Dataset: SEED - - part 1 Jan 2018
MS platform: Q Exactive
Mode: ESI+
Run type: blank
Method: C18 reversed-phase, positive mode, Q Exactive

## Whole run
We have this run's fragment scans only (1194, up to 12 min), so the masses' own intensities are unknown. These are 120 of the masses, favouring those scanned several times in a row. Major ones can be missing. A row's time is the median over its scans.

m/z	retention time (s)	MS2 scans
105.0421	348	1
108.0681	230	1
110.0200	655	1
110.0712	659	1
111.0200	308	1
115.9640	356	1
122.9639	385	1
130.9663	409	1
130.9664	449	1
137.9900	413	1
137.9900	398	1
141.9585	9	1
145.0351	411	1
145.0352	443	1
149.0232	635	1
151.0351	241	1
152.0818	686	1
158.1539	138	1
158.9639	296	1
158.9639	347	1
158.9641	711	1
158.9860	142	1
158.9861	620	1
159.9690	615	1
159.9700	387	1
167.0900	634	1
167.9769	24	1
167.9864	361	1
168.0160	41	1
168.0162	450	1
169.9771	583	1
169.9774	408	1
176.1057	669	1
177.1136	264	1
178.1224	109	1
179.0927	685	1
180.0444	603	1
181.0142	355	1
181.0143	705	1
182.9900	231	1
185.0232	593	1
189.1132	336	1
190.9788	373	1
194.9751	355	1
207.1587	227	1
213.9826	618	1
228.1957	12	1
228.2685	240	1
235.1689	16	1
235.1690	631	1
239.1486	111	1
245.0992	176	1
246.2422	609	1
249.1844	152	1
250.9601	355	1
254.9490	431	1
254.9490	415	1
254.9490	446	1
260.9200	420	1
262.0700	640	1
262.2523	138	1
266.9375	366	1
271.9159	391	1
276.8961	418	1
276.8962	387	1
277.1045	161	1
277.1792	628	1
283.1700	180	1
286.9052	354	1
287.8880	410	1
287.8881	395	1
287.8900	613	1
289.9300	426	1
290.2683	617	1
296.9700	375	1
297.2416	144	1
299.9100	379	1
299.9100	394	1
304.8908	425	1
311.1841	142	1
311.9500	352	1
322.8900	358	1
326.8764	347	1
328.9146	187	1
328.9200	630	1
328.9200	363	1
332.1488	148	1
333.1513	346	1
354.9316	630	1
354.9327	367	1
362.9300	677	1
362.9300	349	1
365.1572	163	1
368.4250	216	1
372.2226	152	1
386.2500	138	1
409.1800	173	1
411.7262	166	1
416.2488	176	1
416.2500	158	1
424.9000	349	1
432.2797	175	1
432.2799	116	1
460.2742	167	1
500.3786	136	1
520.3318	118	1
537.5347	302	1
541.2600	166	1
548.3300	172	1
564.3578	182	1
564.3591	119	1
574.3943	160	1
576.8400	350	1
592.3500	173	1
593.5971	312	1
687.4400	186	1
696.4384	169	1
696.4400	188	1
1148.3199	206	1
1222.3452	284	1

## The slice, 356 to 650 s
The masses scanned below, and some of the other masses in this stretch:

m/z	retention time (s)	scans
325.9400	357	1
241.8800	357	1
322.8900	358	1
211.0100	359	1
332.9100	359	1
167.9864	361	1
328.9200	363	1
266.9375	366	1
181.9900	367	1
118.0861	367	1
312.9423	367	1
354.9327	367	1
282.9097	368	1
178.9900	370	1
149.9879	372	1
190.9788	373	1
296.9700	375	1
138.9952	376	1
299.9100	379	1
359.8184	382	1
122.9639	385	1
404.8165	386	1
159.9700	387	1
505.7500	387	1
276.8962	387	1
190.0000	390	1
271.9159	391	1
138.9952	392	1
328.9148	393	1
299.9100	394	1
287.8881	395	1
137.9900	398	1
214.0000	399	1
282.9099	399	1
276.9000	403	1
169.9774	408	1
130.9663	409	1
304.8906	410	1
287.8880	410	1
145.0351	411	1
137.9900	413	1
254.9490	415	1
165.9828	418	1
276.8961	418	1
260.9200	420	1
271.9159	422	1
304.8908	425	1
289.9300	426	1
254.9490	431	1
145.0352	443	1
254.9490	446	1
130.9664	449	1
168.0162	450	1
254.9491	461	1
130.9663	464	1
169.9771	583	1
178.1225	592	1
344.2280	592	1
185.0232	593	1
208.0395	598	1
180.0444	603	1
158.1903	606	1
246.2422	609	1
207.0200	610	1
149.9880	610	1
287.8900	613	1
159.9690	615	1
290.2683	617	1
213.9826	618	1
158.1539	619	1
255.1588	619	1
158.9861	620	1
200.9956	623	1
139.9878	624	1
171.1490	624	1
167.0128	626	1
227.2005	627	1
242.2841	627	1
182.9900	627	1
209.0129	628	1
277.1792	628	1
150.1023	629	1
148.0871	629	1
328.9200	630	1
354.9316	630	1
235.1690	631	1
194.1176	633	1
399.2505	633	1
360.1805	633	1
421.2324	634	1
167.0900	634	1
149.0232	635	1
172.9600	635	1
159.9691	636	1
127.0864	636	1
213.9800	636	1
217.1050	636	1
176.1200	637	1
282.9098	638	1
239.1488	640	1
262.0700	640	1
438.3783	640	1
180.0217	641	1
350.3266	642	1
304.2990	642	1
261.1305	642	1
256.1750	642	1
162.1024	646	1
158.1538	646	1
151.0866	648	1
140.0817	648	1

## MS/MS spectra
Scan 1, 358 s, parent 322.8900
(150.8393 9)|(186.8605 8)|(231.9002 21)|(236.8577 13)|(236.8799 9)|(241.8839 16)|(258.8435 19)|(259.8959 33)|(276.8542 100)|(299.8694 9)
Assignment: Likely inorganic or metal-containing ion. Estimated probability 0.80.

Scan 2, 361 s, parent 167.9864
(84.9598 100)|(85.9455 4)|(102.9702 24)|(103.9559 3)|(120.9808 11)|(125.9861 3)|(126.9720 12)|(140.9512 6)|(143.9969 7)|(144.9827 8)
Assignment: Likely inorganic or metal-containing ion. Estimated probability 0.80.

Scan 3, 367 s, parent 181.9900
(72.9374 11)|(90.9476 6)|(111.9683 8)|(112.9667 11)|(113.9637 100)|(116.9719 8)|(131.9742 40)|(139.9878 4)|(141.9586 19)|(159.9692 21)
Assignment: Likely inorganic or metal-containing ion. Estimated probability 0.80.

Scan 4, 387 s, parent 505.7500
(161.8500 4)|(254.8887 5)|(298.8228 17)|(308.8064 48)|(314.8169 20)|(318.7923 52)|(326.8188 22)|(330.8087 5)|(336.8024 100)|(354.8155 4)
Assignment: Likely inorganic or metal-containing ion. Estimated probability 0.80.

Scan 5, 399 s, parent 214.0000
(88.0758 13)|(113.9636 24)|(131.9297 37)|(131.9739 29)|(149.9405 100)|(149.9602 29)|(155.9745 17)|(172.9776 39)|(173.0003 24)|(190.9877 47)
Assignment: Likely inorganic or metal-containing ion. Estimated probability 0.80.

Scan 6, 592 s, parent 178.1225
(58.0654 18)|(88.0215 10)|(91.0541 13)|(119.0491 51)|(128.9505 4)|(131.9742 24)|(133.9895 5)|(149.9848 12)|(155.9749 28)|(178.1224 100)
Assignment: Composition C11H16NO+; not identified further. Estimated probability 0.99.
Annotated peaks: 58.0654 = C3H8N+; 91.0541 = C7H7+ loss of C4H9NO; 119.0491 = C8H7O+ loss of C3H9N; 178.1224 = C11H16NO+ precursor

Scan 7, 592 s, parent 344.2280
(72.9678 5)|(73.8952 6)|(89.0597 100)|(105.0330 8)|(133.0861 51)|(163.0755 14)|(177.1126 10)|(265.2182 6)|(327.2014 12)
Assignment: [M+NH4]+ of C14H30O8: heptaethylene glycol, OCCOCCOCCOCCOCCOCCOCCO, or an isomer much like it. Estimated probability 0.95.
Ranked candidates for C14H30O8 [M+NH4]+: heptaethylene glycol, OCCOCCOCCOCCOCCOCCOCCO 47%; something else 53%
Annotated peaks: 89.0597 = C4H9O2+; 105.0330 = C7H5O+; 133.0861 = C6H13O3+; 163.0755 = C10H11O2+; 177.1126 = C8H17O4+; 327.2014 = C14H31O8+ loss of NH3

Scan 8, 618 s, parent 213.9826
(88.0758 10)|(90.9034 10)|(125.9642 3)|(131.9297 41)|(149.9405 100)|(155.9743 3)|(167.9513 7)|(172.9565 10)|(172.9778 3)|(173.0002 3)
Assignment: Likely inorganic or metal-containing ion. Estimated probability 0.80.

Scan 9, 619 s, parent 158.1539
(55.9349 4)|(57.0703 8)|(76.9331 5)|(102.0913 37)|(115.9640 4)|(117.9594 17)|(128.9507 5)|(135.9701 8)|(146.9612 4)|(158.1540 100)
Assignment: Likely formula C9H19NO ([M+H]+, ion C9H20NO+).

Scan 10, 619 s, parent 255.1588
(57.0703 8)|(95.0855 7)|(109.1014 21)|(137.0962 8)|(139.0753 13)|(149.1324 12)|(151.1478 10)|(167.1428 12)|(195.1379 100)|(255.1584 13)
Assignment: Likely formula C14H22O4 ([M+H]+, ion C14H23O4+). Estimated probability 0.91.
Annotated peaks: 57.0703 = C4H9+; 95.0855 = C7H11+; 109.1014 = C8H13+; 137.0962 = C9H13O+; 139.0753 = C8H11O2+; 149.1324 = C11H17+; 151.1478 = C11H19+; 167.1428 = C11H19O+ loss of C3H4O3; 195.1379 = C12H19O2+ loss of C2H4O2; 255.1584 = C14H23O4+ precursor

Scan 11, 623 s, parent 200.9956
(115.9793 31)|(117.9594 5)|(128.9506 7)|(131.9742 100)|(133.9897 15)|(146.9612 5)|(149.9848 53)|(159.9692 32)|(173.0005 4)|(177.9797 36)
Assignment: Likely inorganic or metal-containing ion. Estimated probability 0.80.

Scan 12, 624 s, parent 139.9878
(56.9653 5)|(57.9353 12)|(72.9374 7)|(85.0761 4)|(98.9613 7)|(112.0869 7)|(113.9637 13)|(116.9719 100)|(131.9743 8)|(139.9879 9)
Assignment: Likely inorganic or metal-containing ion. Estimated probability 0.80.

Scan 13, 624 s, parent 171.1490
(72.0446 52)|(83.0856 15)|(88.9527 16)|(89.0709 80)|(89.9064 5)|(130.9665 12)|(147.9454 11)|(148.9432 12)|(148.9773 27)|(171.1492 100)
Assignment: Composition C9H19N2O+; not identified further. Estimated probability 0.96.
Ranked candidates for C9H18N2O [M+H]+: 3-Cyclohexyl-1,1-dimethylurea, CN(C)C(=O)NC1CCCCC1 23%; something else 77%
Annotated peaks: 72.0446 = C3H6NO+ loss of C6H13N; 83.0856 = C6H11+ loss of C3H8N2O; 89.0709 = C3H9N2O+ loss of C6H10; 171.1492 = C9H19N2O+ precursor

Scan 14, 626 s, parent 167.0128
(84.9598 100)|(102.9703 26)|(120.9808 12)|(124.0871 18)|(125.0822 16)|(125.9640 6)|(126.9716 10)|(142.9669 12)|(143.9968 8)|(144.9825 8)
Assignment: Likely inorganic or metal-containing ion. Estimated probability 0.80.

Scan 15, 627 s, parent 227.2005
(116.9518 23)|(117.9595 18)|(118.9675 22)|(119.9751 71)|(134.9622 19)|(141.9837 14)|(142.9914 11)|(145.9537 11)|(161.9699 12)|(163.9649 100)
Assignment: Best ion formula, uncertain: C14H27O2+. A better scan would help confirm this. Much of the strong signal is not assigned to this ion.

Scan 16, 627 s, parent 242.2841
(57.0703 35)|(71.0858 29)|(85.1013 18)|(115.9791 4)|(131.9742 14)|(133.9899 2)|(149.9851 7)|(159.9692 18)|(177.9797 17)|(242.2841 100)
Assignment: Composition C16H36N+; not identified further. Estimated probability 1.00. Class: Organonitrogen compounds.
Annotated peaks: 57.0703 = C4H9+; 71.0858 = C5H11+; 85.1013 = C6H13+; 242.2841 = C16H36N+ precursor

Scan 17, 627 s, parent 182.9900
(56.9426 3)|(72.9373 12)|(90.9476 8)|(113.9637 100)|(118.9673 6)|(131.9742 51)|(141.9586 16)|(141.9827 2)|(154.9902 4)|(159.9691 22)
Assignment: Likely inorganic or metal-containing ion. Estimated probability 0.80.

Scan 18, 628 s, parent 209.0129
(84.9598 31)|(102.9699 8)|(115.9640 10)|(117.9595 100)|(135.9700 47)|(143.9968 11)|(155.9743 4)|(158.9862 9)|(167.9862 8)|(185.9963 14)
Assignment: Likely inorganic or metal-containing ion. Estimated probability 0.80.

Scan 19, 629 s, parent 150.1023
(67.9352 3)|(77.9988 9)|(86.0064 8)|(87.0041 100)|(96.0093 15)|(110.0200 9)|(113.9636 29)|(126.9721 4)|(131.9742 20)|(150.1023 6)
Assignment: Best ion formula, uncertain: C8H12N3+. The call may need more than this one scan. Much of the strong signal is not assigned to this ion.

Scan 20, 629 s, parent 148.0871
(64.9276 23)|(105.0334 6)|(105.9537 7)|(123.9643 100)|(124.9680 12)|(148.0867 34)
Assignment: Best ion formula, uncertain: C8H10N3+. The call may need more than this one scan. Much of the strong signal is not assigned to this ion.

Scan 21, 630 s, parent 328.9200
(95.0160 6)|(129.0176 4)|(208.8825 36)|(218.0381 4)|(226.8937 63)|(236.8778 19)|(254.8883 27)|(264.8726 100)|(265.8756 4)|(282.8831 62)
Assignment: Likely inorganic or metal-containing ion. Estimated probability 0.80.

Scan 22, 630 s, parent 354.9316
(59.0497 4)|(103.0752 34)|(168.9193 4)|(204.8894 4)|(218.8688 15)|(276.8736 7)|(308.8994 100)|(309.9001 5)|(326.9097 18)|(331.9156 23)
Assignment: Likely inorganic or metal-containing ion. Estimated probability 0.80.

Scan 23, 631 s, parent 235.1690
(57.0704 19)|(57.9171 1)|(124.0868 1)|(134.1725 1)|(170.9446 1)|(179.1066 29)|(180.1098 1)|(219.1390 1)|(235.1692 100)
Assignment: [M+H]+ of C15H22O2; a weak lead is 3,5-Ditert-butyl-4-hydroxybenzaldehyde, CC(C)(C)c1cc(C=O)cc(C(C)(C)C)c1O or something close to it. Estimated probability 0.56.
Ranked candidates for C15H22O2 [M+H]+: 3,5-Ditert-butyl-4-hydroxybenzaldehyde, CC(C)(C)c1cc(C=O)cc(C(C)(C)C)c1O 34%; 3,5-Di-tert-butylsalicylaldehyde, CC(C)(C)c1cc(C=O)c(O)c(C(C)(C)C)c1 19%; 3,5-Di-tert-butylbenzoic acid, CC(C)(C)c1cc(C(=O)O)cc(C(C)(C)C)c1 3%; something else 44%
Annotated peaks: 57.0704 = C4H9+; 179.1066 = C11H15O2+ loss of C4H8; 235.1692 = C15H23O2+ precursor

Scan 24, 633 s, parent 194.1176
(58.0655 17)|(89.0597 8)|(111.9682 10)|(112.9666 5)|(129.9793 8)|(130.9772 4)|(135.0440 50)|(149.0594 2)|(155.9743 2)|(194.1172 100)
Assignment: Likely formula C11H15NO2 ([M+H]+, ion C11H16NO2+). A better scan would help confirm this. Estimated probability 0.83.
Annotated peaks: 58.0655 = C3H8N+; 135.0440 = C8H7O2+ loss of C3H9N; 194.1172 = C11H16NO2+ precursor

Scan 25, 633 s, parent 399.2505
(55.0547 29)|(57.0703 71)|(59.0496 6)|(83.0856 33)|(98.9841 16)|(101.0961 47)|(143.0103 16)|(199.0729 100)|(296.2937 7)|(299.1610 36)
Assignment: [M+H]+ of C18H39O7P: Tri(butoxyethyl)phosphate, CCCCOCCOP(=O)(OCCOCCCC)OCCOCCCC, or an isomer much like it. Estimated probability 0.96.
Ranked candidates for C18H39O7P [M+H]+: Tri(butoxyethyl)phosphate, CCCCOCCOP(=O)(OCCOCCCC)OCCOCCCC 48%; something else 52%
Annotated peaks: 55.0547 = C4H7+; 57.0703 = C4H9+; 59.0496 = C3H7O+; 83.0856 = C6H11+; 98.9841 = H4O4P+; 101.0961 = C6H13O+; 143.0103 = C2H8O5P+; 199.0729 = C6H16O5P+; 299.1610 = C12H28O6P+

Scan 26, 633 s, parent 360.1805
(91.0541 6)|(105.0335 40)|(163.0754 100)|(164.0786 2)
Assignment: [M+NH4]+ of C20H22O5; best candidate, uncertain: Di(propylene glycol) dibenzoate, CC(COCC(C)OC(=O)c1ccccc1)OC(=O)c1ccccc1. Estimated probability 0.62. Class: Benzene and substituted derivatives.
Ranked candidates for C20H22O5 [M+NH4]+: Di(propylene glycol) dibenzoate, CC(COCC(C)OC(=O)c1ccccc1)OC(=O)c1ccccc1 62%; 2-(2-benzoyloxypropoxy)propyl benzoate, CC(COC(=O)c1ccccc1)OCC(C)OC(=O)c1ccccc1 14%; 2-(1-benzoyloxypropan-2-yloxy)propyl benzoate, CC(COC(=O)c1ccccc1)OC(C)COC(=O)c1ccccc1 6%; 3-(3-benzoyloxypropoxy)propyl benzoate, O=C(OCCCOCCCOC(=O)c1ccccc1)c1ccccc1 4%; something else 14%
Annotated peaks: 91.0541 = C7H7+; 105.0335 = C7H5O+; 163.0754 = C10H11O2+

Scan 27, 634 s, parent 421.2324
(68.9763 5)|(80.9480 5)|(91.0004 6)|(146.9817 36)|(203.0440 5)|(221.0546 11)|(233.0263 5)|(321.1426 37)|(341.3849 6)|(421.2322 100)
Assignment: Elutes with scan 25, and together they fit one molecule, C18H39O7P, as [M+H]+ there and [M+Na]+ here. [M+Na]+ of C18H39O7P; best candidate, uncertain: Tri(butoxyethyl)phosphate, CCCCOCCOP(=O)(OCCOCCCC)OCCOCCCC. Estimated probability 0.65.
Ranked candidates for C18H39O7P [M+Na]+: Tri(butoxyethyl)phosphate, CCCCOCCOP(=O)(OCCOCCCC)OCCOCCCC 70%; something else 30%
Annotated peaks: 146.9817 = C2H5NaO4P+; 203.0440 = C6H13NaO4P+; 221.0546 = C6H15NaO5P+; 321.1426 = C12H27NaO6P+; 421.2322 = C18H39NaO7P+ precursor

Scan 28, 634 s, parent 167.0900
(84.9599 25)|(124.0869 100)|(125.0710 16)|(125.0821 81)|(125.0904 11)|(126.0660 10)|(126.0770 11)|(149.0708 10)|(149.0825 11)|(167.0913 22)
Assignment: Likely formula C7H10N4O ([M+H]+, ion C7H11N4O+). Estimated probability 0.88.
Annotated peaks: 124.0869 = C6H10N3+ loss of HNCO; 125.0710 = C6H9N2O+ loss of CH2N2; 125.0821 = C5H9N4+ loss of C2H2O; 126.0660 = C5H8N3O+ loss of C2H3N; 149.0825 = C7H9N4+ loss of H2O; 167.0913 = C7H11N4O+ precursor

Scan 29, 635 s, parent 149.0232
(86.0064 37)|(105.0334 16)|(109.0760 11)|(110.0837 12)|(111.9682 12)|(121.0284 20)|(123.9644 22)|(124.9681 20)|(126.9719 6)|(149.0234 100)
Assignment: Best ion formula, uncertain: C8H5O3+.

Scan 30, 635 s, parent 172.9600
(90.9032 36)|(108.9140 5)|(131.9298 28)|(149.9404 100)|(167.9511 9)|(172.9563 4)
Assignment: Likely inorganic or metal-containing ion. Estimated probability 0.80.

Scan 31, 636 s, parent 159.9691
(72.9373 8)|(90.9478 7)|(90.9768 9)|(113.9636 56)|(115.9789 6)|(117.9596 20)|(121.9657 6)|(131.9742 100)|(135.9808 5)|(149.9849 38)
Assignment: Likely inorganic or metal-containing ion. Estimated probability 0.80.

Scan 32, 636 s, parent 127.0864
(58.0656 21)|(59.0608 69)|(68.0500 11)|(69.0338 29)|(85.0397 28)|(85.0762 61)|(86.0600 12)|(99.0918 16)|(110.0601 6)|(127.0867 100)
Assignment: Composition C6H11N2O+; not identified further. Estimated probability 1.00.
Annotated peaks: 58.0656 = C3H8N+ loss of C3H3NO; 59.0608 = C2H7N2+ loss of C4H4O; 68.0500 = C4H6N+ loss of C2H5NO; 69.0338 = C4H5O+ loss of C2H6N2; 85.0397 = C3H5N2O+ loss of C3H6; 85.0762 = C4H9N2+ loss of C2H2O; 86.0600 = C4H8NO+ loss of C2H3N; 99.0918 = C5H11N2+ loss of CO; 110.0601 = C6H8NO+ loss of NH3; 127.0867 = C6H11N2O+ precursor

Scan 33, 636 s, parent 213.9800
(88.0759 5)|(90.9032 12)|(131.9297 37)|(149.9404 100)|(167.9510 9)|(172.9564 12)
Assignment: Likely inorganic or metal-containing ion. Estimated probability 0.80.

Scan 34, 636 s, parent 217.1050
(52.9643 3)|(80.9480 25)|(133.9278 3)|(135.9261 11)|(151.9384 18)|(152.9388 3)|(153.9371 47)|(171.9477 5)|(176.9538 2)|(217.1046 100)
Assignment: Likely inorganic or metal-containing ion. Estimated probability 0.80.

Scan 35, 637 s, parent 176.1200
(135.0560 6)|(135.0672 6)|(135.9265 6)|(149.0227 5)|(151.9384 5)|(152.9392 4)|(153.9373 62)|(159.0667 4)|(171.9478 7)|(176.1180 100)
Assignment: Likely inorganic or metal-containing ion. Estimated probability 0.80.

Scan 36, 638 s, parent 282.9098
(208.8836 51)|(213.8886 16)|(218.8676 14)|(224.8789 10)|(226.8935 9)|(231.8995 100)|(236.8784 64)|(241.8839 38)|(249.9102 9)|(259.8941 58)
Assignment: Likely inorganic or metal-containing ion. Estimated probability 0.80.

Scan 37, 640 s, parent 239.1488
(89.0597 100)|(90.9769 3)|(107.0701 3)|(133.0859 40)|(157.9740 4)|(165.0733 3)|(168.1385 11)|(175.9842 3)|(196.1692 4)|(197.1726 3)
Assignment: [M+H]+ of C10H22O6, probably pentaethylene glycol, OCCOCCOCCOCCOCCO. A better scan would help confirm this. Estimated probability 0.84.
Ranked candidates for C10H22O6 [M+H]+: pentaethylene glycol, OCCOCCOCCOCCOCCO 84%; something else 16%
Annotated peaks: 89.0597 = C4H9O2+; 133.0859 = C6H13O3+

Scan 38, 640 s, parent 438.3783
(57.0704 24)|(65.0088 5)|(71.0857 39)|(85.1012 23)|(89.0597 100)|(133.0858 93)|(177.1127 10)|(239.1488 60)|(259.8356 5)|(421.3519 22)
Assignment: Likely formula C23H48O6 ([M+NH4]+, ion C23H52NO6+). Estimated probability 0.98.
Annotated peaks: 57.0704 = C4H9+; 71.0857 = C5H11+; 85.1012 = C6H13+; 239.1488 = C10H23O6+; 421.3519 = C23H49O6+ loss of NH3

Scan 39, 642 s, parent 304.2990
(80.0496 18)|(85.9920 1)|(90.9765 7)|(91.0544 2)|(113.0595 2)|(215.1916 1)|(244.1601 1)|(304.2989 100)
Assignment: [M]+ of C21H38N; probably Cetylpyridinium, CCCCCCCCCCCCCCCC[n+]1ccccc1 or a near isomer. Estimated probability 0.83. Class: Pyridines and derivatives.
Ranked candidates for C21H38N [M]+: Cetylpyridinium, CCCCCCCCCCCCCCCC[n+]1ccccc1 45%; something else 55%
Annotated peaks: 80.0496 = C5H6N+; 91.0544 = C7H7+; 304.2989 = C21H38N+ precursor

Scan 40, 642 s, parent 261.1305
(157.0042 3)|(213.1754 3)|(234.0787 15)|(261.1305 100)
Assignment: Elutes with scan 37, and the two masses fit one molecule, C10H22O6, as [M+H]+ there and [M+Na]+ here. So this ion is probably C10H22NaO6+.

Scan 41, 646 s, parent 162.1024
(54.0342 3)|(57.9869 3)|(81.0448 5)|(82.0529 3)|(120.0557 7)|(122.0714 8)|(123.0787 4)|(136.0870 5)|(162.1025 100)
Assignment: Composition C9H12N3+; not identified further. Estimated probability 0.99.
Annotated peaks: 54.0342 = C3H4N+; 81.0448 = C4H5N2+ loss of C5H7N; 120.0557 = C6H6N3+ loss of C3H6; 122.0714 = C6H8N3+ loss of C3H4; 123.0787 = C6H9N3+•; 136.0870 = C7H10N3+ loss of C2H2; 162.1025 = C9H12N3+ precursor

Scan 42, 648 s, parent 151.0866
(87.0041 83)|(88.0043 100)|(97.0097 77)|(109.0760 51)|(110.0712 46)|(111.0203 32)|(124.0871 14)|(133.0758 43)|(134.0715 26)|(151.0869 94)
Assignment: Likely formula C8H10N2O ([M+H]+, ion C8H11N2O+).

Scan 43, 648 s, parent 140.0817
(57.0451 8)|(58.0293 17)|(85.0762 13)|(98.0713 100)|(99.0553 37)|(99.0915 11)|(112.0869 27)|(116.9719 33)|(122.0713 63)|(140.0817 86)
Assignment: Composition C6H10N3O+; not identified further. Estimated probability 0.99.
Annotated peaks: 57.0451 = C2H5N2+ loss of C4H5NO; 58.0293 = C2H4NO+ loss of C4H6N2; 85.0762 = C4H9N2+ loss of C2HNO; 98.0713 = C4H8N3+ loss of C2H2O; 99.0553 = C4H7N2O+ loss of C2H3N; 112.0869 = C5H10N3+ loss of CO; 122.0713 = C6H8N3+ loss of H2O; 140.0817 = C6H10N3O+ precursor

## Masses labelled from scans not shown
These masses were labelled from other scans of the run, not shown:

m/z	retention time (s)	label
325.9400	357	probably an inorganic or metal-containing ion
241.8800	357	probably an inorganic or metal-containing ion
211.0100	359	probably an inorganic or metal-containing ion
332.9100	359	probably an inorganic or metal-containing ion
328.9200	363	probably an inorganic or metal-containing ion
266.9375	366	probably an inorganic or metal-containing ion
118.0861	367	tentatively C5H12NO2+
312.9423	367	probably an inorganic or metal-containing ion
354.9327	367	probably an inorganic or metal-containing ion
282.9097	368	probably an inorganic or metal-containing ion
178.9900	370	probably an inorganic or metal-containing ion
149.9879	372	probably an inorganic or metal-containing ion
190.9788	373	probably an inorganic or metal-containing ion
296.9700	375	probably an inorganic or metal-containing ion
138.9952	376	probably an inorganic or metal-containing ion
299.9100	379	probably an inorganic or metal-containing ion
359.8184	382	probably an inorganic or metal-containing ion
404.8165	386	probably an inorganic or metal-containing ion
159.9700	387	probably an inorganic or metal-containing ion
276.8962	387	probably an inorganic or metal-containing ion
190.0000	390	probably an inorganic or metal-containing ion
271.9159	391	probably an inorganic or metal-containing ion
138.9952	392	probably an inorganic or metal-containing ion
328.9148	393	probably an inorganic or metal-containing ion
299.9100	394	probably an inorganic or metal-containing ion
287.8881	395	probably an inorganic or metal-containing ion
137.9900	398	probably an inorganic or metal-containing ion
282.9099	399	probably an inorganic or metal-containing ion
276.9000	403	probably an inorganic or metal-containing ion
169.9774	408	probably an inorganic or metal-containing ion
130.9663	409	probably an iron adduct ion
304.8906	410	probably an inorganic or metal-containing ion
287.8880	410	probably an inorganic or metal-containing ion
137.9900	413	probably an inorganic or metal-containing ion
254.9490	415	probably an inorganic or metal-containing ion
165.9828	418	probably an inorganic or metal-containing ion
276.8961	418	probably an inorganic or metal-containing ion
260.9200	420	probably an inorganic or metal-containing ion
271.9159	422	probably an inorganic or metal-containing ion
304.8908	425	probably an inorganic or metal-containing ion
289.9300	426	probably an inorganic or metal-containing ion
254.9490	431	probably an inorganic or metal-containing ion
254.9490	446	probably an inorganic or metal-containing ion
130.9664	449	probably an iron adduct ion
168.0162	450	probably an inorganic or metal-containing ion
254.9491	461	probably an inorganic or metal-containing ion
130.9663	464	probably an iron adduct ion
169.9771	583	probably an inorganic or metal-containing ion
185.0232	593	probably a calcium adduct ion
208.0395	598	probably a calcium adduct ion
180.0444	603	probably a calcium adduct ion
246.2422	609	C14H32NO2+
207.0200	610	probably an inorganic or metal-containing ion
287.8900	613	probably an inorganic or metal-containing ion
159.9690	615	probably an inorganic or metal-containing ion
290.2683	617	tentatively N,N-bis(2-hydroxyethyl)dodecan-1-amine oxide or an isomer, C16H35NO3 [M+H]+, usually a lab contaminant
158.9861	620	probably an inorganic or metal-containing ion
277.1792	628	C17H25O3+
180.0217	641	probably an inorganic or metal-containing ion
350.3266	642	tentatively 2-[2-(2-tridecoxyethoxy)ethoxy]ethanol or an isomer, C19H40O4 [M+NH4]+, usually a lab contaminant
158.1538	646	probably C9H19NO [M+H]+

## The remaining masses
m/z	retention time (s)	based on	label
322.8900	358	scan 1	probably an inorganic or metal-containing ion
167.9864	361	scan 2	probably an inorganic or metal-containing ion
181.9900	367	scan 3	probably an inorganic or metal-containing ion
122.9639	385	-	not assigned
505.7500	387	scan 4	probably an inorganic or metal-containing ion
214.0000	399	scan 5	probably an inorganic or metal-containing ion
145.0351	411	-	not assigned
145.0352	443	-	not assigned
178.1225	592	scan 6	C11H16NO+
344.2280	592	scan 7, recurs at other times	heptaethylene glycol or an isomer, C14H30O8 [M+NH4]+, usually a lab contaminant (perhaps background, or a peak's tail)
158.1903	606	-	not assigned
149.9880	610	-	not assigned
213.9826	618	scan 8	probably an inorganic or metal-containing ion
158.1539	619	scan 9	probably C9H19NO [M+H]+
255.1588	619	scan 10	probably C14H22O4 [M+H]+
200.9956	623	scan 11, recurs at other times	probably an inorganic or metal-containing ion (perhaps background, or a peak's tail)
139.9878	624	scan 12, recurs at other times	probably an inorganic or metal-containing ion (perhaps background, or a peak's tail)
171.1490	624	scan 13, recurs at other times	C9H19N2O+ (perhaps background, or a peak's tail)
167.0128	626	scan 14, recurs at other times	probably an inorganic or metal-containing ion (perhaps background, or a peak's tail)
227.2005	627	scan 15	tentatively C14H27O2+ (the spectrum may be mixed)
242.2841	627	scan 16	C16H36N+
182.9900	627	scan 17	probably an inorganic or metal-containing ion
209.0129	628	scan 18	probably an inorganic or metal-containing ion
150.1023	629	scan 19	tentatively C8H12N3+ (the spectrum may be mixed)
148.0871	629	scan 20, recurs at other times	tentatively C8H10N3+ (the spectrum may be mixed) (perhaps background, or a peak's tail)
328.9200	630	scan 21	probably an inorganic or metal-containing ion
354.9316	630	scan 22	probably an inorganic or metal-containing ion
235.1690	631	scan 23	tentatively 3,5-Ditert-butyl-4-hydroxybenzaldehyde or an isomer, C15H22O2 [M+H]+, usually a lab contaminant
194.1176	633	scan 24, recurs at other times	probably C11H15NO2 [M+H]+ (perhaps background, or a peak's tail)
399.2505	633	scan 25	Tri(butoxyethyl)phosphate or an isomer, C18H39O7P [M+H]+, usually a lab contaminant
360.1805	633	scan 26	tentatively Di(propylene glycol) dibenzoate, C20H22O5 [M+NH4]+, usually a lab contaminant
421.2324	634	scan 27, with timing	probably [M+Na]+ of the molecule that gives 399.2505 (Tri(butoxyethyl)phosphate or an isomer), usually a lab contaminant
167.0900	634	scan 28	probably C7H10N4O [M+H]+
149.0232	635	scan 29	tentatively C8H5O3+
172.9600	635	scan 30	probably an inorganic or metal-containing ion
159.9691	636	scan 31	probably an inorganic or metal-containing ion
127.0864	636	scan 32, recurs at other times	C6H11N2O+ (perhaps background, or a peak's tail)
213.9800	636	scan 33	probably an inorganic or metal-containing ion
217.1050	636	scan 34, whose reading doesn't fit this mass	not assigned
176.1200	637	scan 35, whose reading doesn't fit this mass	not assigned
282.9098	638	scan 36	probably an inorganic or metal-containing ion
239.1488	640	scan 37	likely pentaethylene glycol, C10H22O6 [M+H]+, usually a lab contaminant
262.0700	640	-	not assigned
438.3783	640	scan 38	probably C23H48O6 [M+NH4]+
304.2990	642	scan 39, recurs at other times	likely Cetylpyridinium or an isomer, C21H38N [M]+, usually a lab contaminant (perhaps background, or a peak's tail)
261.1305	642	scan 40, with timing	probably [M+Na]+ of the molecule that gives 239.1488 (likely pentaethylene glycol), usually a lab contaminant
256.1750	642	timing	probably [M+NH4]+ of the molecule that gives 239.1488 (likely pentaethylene glycol), usually a lab contaminant
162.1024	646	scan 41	C9H12N3+
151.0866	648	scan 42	probably C8H10N2O [M+H]+
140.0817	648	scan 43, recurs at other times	C6H10N3O+ (perhaps background, or a peak's tail)

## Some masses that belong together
- At 633 s, 2 masses probably come from one molecule, Tri(butoxyethyl)phosphate or an isomer (C18H39O7P), usually a lab contaminant: 399.2505 [M+H]+ and 421.2324 [M+Na]+.
- At 640 s, 3 masses probably come from one molecule, likely pentaethylene glycol (C10H22O6), usually a lab contaminant: 239.1488 [M+H]+, 261.1305 [M+Na]+ and 256.1750 [M+NH4]+.